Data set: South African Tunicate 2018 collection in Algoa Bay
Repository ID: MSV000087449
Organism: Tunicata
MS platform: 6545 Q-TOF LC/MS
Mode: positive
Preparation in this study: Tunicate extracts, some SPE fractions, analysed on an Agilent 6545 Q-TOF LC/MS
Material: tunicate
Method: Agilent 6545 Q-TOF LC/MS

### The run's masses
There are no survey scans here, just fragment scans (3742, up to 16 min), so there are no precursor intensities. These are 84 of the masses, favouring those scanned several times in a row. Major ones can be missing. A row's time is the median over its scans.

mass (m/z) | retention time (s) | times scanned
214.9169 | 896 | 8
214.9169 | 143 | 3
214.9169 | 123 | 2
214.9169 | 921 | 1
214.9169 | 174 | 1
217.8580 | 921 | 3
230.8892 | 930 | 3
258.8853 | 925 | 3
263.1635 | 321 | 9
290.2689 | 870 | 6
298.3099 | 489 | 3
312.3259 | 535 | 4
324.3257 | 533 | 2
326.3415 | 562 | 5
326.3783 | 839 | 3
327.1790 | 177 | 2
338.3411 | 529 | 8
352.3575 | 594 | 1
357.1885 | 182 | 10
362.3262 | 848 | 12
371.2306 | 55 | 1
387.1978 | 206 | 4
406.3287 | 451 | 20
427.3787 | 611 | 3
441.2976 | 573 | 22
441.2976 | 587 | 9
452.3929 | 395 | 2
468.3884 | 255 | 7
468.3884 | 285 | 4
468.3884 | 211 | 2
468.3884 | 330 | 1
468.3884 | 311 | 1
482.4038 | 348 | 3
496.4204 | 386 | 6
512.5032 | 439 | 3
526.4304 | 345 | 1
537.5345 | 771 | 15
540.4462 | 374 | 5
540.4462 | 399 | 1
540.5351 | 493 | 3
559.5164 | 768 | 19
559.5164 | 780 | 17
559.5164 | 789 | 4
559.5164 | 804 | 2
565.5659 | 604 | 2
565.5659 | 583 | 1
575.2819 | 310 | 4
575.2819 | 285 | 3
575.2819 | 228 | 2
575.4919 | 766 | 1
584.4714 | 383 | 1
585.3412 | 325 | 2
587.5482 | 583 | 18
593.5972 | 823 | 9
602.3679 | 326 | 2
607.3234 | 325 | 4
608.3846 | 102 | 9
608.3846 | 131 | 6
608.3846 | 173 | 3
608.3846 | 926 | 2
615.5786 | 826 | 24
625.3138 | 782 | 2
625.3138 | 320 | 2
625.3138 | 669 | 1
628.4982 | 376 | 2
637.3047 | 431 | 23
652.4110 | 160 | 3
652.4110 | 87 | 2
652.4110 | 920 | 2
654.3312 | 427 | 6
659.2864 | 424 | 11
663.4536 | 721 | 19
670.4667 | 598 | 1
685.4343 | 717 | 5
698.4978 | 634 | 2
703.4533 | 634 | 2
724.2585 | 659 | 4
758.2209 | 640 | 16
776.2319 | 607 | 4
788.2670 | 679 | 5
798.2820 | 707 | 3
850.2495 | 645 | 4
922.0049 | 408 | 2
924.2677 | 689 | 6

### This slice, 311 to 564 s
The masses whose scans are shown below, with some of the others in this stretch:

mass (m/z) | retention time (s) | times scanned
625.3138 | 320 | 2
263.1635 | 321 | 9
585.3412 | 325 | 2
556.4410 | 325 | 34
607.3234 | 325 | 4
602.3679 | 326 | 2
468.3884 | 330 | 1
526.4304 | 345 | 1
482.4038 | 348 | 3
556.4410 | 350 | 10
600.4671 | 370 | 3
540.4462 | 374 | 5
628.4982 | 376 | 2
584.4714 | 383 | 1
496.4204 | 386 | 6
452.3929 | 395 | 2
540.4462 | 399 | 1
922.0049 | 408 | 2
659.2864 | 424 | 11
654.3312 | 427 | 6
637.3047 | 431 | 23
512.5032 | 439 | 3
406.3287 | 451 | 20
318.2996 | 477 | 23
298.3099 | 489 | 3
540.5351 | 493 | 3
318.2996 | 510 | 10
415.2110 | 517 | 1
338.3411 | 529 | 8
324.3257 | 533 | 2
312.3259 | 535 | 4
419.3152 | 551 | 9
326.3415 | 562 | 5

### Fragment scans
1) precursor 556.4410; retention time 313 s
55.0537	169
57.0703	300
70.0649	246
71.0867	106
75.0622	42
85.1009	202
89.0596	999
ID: Composition C28H62NO9+; not identified further. (p = 0.99).
Annotated peaks:
m/z 89.0596 C4H9O2+
m/z 85.1009 C6H13+
m/z 57.0703 C4H9+
m/z 55.0537 C4H7+

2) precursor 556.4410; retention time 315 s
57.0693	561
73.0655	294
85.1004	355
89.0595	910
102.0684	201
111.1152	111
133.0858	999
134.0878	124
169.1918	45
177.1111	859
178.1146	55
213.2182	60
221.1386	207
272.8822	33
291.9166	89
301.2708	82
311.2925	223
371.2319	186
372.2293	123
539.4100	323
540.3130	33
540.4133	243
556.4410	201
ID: Composition C28H62NO9+; not identified further. (p = 1.00). Class: Organooxygen compounds.
Annotated peaks:
m/z 556.4410 C28H62NO9+ (precursor)
m/z 540.4133 C27H58NO9+ (CH4 lost)
m/z 221.1386 C10H21O5+
m/z 177.1111 C8H17O4+
m/z 133.0858 C6H13O3+
m/z 89.0595 C4H9O2+
m/z 85.1004 C6H13+
m/z 73.0655 C4H9O+
m/z 57.0693 C4H9+

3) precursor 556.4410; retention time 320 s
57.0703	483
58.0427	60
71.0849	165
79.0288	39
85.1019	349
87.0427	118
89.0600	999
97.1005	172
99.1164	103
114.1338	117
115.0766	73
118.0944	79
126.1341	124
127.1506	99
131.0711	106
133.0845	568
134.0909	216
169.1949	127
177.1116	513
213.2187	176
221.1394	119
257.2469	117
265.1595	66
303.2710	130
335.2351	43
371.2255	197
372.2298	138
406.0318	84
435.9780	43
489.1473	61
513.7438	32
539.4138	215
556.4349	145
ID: Ion C28H62NO9+, likely [M+NH4]+ of C28H58O9; structure open. (p = 1.00). Class: Organooxygen compounds.
Structure candidates for C28H58O9 [M+NH4]+, most likely first:
0.50 Octaethylene glycol monododecyl ether, CCCCCCCCCCCCOCCOCCOCCOCCOCCOCCOCCOCCO
0.50 something else
Annotated peaks:
m/z 539.4138 C28H59O9+ (NH3 lost)
m/z 371.2255 C16H35O9+
m/z 257.2469 C16H33O2+
m/z 221.1394 C10H21O5+
m/z 177.1116 C8H17O4+
m/z 169.1949 C12H25+
m/z 131.0711 C6H11O3+
m/z 99.1164 C7H15+
m/z 97.1005 C7H13+
m/z 89.0600 C4H9O2+
m/z 85.1019 C6H13+
m/z 71.0849 C5H11+
m/z 57.0703 C4H9+

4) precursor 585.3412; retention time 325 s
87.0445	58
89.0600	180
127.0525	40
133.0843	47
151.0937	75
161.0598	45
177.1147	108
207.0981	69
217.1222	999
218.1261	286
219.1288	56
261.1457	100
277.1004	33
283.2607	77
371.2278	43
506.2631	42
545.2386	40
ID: Composition C34H49O8+; not identified further. Another ion of the same compound would help confirm this. (p = 0.90).
Annotated peaks:
m/z 217.1222 C14H17O2+
m/z 161.0598 C10H9O2+
m/z 87.0445 C4H7O2+

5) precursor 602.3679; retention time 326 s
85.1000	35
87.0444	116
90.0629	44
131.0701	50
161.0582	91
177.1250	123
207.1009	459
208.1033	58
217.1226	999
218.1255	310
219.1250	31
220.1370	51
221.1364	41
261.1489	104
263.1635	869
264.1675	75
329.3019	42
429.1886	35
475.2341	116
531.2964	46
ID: Tentatively Cc1cc(CCC(=O)OCCOCCOCCOC(=O)CCc2cc(C)c3c(c2)C(C)(C)C3O)cc(C(C)(C)C)c1O or a related isomer (C34H48O8, [M+NH4]+). (p = 0.51).
Annotated peaks:
m/z 531.2964 C30H43O8+ (C4H9N lost)
m/z 475.2341 C26H35O8+
m/z 263.1635 C16H23O3+
m/z 261.1489 C16H21O3+
m/z 217.1226 C14H17O2+
m/z 207.1009 C12H15O3+
m/z 131.0701 C6H11O3+
m/z 87.0444 C4H7O2+

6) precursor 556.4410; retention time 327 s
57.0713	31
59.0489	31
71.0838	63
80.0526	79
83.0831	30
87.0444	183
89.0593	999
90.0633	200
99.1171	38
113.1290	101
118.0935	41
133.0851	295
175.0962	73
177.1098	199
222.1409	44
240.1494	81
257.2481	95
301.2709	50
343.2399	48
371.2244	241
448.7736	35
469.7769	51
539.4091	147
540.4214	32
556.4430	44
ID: Ion C28H62NO9+, likely [M+NH4]+ of C28H58O9; structure open. (p = 0.96).
Structure candidates for C28H58O9 [M+NH4]+, most likely first:
0.50 Octaethylene glycol monododecyl ether, CCCCCCCCCCCCOCCOCCOCCOCCOCCOCCOCCOCCO
0.50 something else
Annotated peaks:
m/z 556.4430 C28H62NO9+ (precursor)
m/z 257.2481 C16H33O2+
m/z 175.0962 C8H15O4+
m/z 133.0851 C6H13O3+
m/z 89.0593 C4H9O2+
m/z 87.0444 C4H7O2+

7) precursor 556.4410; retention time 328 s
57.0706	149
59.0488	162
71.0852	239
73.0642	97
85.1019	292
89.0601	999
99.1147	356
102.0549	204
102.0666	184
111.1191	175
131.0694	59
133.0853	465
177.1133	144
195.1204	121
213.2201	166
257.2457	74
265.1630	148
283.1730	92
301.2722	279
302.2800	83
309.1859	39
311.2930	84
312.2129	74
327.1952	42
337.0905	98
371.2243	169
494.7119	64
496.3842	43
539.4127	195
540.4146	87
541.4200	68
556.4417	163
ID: Composition C28H62NO9+; not identified further. (p = 1.00).
Annotated peaks:
m/z 556.4417 C28H62NO9+ (precursor)
m/z 539.4127 C28H59O9+ (NH3 lost)
m/z 496.3842 C25H54NO8+ (C3H8O lost)
m/z 301.2722 C18H37O3+
m/z 265.1630 C12H25O6+
m/z 213.2201 C14H29O+
m/z 133.0853 C6H13O3+
m/z 131.0694 C6H11O3+
m/z 89.0601 C4H9O2+
m/z 85.1019 C6H13+
m/z 73.0642 C4H9O+
m/z 71.0852 C5H11+
m/z 59.0488 C3H7O+
m/z 57.0706 C4H9+

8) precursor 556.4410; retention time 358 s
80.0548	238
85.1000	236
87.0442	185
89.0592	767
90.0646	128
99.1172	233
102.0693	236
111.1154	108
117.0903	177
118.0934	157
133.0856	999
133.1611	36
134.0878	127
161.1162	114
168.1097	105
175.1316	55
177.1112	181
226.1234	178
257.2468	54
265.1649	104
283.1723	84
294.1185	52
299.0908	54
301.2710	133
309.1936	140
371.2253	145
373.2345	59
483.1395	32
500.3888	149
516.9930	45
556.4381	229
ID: Ion C28H62NO9+, likely [M+NH4]+ of C28H58O9; structure open. (p = 1.00).
Structure candidates for C28H58O9 [M+NH4]+, most likely first:
0.50 Octaethylene glycol monododecyl ether, CCCCCCCCCCCCOCCOCCOCCOCCOCCOCCOCCOCCO
0.03 CCCCCCOCCOCCOCCOCCOCCOCCOCCOCCOCCCCCC
0.47 something else
Annotated peaks:
m/z 556.4381 C28H62NO9+ (precursor)
m/z 371.2253 C16H35O9+
m/z 265.1649 C12H25O6+
m/z 257.2468 C16H33O2+
m/z 177.1112 C8H17O4+
m/z 161.1162 C8H17O3+
m/z 133.0856 C6H13O3+
m/z 117.0903 C6H13O2+
m/z 99.1172 C7H15+
m/z 89.0592 C4H9O2+
m/z 87.0442 C4H7O2+

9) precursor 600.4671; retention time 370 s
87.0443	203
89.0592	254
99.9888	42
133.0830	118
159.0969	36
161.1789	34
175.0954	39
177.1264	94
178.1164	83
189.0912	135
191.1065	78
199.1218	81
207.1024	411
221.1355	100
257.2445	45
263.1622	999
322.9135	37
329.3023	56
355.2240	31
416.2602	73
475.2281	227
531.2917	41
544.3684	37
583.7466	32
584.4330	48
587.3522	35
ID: Composition C30H66NO10+; not identified further. A better scan would help confirm this.

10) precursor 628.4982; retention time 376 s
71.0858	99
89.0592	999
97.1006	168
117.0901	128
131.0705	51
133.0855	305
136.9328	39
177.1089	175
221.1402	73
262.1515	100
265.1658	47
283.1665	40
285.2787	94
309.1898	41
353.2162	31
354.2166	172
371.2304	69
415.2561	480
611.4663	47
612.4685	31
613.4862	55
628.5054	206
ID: Ion C32H70NO10+, likely [M+NH4]+ of C32H66O10; structure open. (p = 0.90).
Structure candidates for C32H66O10 [M+NH4]+, most likely first:
0.47 CCCCCCCCCCCCCCOCCOCCOCCOCCOCCOCCOCCOCCOCCO
0.53 something else
Annotated peaks:
m/z 628.5054 C32H70NO10+ (precursor)
m/z 309.1898 C14H29O7+
m/z 285.2787 C18H37O2+
m/z 265.1658 C12H25O6+
m/z 133.0855 C6H13O3+
m/z 131.0705 C6H11O3+
m/z 117.0901 C6H13O2+
m/z 97.1006 C7H13+
m/z 89.0592 C4H9O2+
m/z 71.0858 C5H11+

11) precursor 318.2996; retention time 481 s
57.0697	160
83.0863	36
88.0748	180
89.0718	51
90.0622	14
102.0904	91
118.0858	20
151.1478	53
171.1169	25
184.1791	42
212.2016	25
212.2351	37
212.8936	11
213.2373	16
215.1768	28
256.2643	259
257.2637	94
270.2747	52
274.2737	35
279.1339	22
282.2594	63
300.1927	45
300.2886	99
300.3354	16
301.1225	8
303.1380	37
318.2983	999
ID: Composition C18H40NO3+; not identified further. (p = 0.93).
Annotated peaks:
m/z 318.2983 C18H40NO3+ (precursor)
m/z 300.2886 C18H38NO2+ (H2O lost)
m/z 274.2737 C16H36NO2+ (C2H4O lost)
m/z 256.2643 C16H34NO+ (C2H6O2 lost)
m/z 151.1478 C11H19+
m/z 118.0858 C5H12NO2+
m/z 102.0904 C5H12NO+
m/z 88.0748 C4H10NO+
m/z 83.0863 C6H11+
m/z 57.0697 C4H9+

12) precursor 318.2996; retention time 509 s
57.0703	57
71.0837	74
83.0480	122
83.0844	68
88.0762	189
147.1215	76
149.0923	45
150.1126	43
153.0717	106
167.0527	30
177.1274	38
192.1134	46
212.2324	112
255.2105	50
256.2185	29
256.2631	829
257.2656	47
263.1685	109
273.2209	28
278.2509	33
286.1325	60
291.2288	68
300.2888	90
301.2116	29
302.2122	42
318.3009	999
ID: Composition C18H40NO3+; not identified further. (p = 0.95).
Annotated peaks:
m/z 318.3009 C18H40NO3+ (precursor)
m/z 300.2888 C18H38NO2+ (H2O lost)
m/z 256.2631 C16H34NO+ (C2H6O2 lost)
m/z 150.1126 C6H16NO3+
m/z 88.0762 C4H10NO+
m/z 57.0703 C4H9+

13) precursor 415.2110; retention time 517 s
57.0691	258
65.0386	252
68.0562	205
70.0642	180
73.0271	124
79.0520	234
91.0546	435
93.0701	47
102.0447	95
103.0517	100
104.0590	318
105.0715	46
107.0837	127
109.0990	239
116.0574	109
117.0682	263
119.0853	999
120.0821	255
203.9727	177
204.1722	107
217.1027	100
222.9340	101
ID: By mass alone: 119.0853 C9H11+, 91.0546 C7H7+, 70.0642 C4H8N+, 65.0386 C5H5+, 57.0691 C4H9+.

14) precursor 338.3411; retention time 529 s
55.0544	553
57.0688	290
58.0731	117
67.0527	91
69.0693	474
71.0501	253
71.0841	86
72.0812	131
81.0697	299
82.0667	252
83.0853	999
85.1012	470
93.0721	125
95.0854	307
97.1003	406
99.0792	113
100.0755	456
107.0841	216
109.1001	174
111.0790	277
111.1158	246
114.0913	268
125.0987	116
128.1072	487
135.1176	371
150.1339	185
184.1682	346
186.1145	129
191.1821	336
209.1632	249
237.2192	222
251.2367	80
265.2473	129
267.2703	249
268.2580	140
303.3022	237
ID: Composition C22H44NO+; not identified further. (p = 0.99).
Annotated peaks:
m/z 251.2367 C17H31O+ (C5H13N lost)
m/z 135.1176 C10H15+
m/z 128.1072 C7H14NO+
m/z 114.0913 C6H12NO+
m/z 111.1158 C8H15+
m/z 109.1001 C8H13+
m/z 100.0755 C5H10NO+
m/z 97.1003 C7H13+
m/z 95.0854 C7H11+
m/z 85.1012 C6H13+
m/z 83.0853 C6H11+
m/z 81.0697 C6H9+
m/z 72.0812 C4H10N+
m/z 69.0693 C5H9+
m/z 55.0544 C4H7+

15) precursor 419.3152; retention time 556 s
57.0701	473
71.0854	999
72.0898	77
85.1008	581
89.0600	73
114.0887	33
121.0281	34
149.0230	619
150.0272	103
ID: Level 4: C26H43O4+.
Annotated peaks:
m/z 149.0230 C8H5O3+
m/z 85.1008 C6H13+
m/z 71.0854 C5H11+
m/z 57.0701 C4H9+

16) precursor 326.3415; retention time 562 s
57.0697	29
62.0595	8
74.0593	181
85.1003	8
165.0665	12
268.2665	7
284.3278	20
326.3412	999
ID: Ion C21H44NO+, likely [M+H]+ of C21H43NO; structure open. (p = 0.92).
Structure candidates for C21H43NO [M+H]+, most likely first:
0.41 N-methyl-N-octadecylacetamide, CCCCCCCCCCCCCCCCCCN(C)C(C)=O
0.59 something else
Annotated peaks:
m/z 326.3412 C21H44NO+ (precursor)
m/z 85.1003 C6H13+
m/z 74.0593 C3H8NO+
m/z 62.0595 C2H8NO+
m/z 57.0697 C4H9+

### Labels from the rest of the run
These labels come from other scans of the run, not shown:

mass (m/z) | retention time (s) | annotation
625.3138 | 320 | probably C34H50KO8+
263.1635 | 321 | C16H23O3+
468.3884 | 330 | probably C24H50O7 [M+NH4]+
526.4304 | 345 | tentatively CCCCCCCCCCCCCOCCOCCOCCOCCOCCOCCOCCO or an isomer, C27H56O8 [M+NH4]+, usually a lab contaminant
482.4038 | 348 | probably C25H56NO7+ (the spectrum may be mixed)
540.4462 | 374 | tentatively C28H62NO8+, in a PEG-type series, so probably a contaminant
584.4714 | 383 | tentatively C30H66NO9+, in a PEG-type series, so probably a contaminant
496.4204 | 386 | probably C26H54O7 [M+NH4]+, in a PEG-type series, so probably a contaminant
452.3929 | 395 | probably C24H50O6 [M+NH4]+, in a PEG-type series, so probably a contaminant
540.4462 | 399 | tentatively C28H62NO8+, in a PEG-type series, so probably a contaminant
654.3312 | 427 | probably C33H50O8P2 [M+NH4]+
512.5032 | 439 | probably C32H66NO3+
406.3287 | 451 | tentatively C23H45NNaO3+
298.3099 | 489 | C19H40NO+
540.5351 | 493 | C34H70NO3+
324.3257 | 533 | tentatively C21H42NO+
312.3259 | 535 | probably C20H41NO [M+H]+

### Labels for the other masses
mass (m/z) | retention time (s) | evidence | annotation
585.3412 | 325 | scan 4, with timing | probably [M+H]+ of the molecule that gives 602.3679 (C34H48O8), usually a lab contaminant
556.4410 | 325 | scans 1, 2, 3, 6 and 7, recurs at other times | probably C28H58O9 [M+NH4]+ (perhaps background, or a peak's tail)
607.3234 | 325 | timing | probably [M+Na]+ of the molecule that gives 602.3679 (C34H48O8), usually a lab contaminant
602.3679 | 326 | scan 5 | tentatively Cc1cc(CCC(=O)OCCOCCOCCOC(=O)CCc2cc(C)c3c(c2)C(C)(C)C3O)cc(C(C)(C)C)c1O or an isomer, C34H48O8 [M+NH4]+, usually a lab contaminant
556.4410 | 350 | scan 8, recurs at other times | probably C28H58O9 [M+NH4]+ (perhaps background, or a peak's tail)
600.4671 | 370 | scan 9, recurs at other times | probably C30H66NO10+ (perhaps background, or a peak's tail)
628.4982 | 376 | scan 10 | probably C32H66O10 [M+NH4]+, in a PEG-type series, so probably a contaminant
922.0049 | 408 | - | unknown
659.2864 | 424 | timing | probably [M+Na]+ of the molecule that gives 654.3312 (C33H50O8P2)
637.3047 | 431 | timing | probably [M+H]+ of the molecule that gives 654.3312 (C33H50O8P2)
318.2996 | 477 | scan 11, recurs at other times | C18H40NO3+ (perhaps background, or a peak's tail)
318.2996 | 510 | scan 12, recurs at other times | C18H40NO3+ (perhaps background, or a peak's tail)
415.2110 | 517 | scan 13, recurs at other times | unknown (perhaps background, or a peak's tail)
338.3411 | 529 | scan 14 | C22H44NO+
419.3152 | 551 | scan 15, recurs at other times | C26H43O4+ (perhaps background, or a peak's tail)
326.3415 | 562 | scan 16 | probably C21H43NO [M+H]+

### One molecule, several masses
- At 326 s, 3 masses probably come from one molecule, tentatively Cc1cc(CCC(=O)OCCOCCOCCOC(=O)CCc2cc(C)c3c(c2)C(C)(C)C3O)cc(C(C)(C)C)c1O or an isomer (C34H48O8), usually a lab contaminant: 602.3679 [M+NH4]+, 585.3412 [M+H]+ and 607.3234 [M+Na]+.
- At 427 s, 3 masses probably come from one molecule, C33H50O8P2: 654.3312 [M+NH4]+, 637.3047 [M+H]+ and 659.2864 [M+Na]+.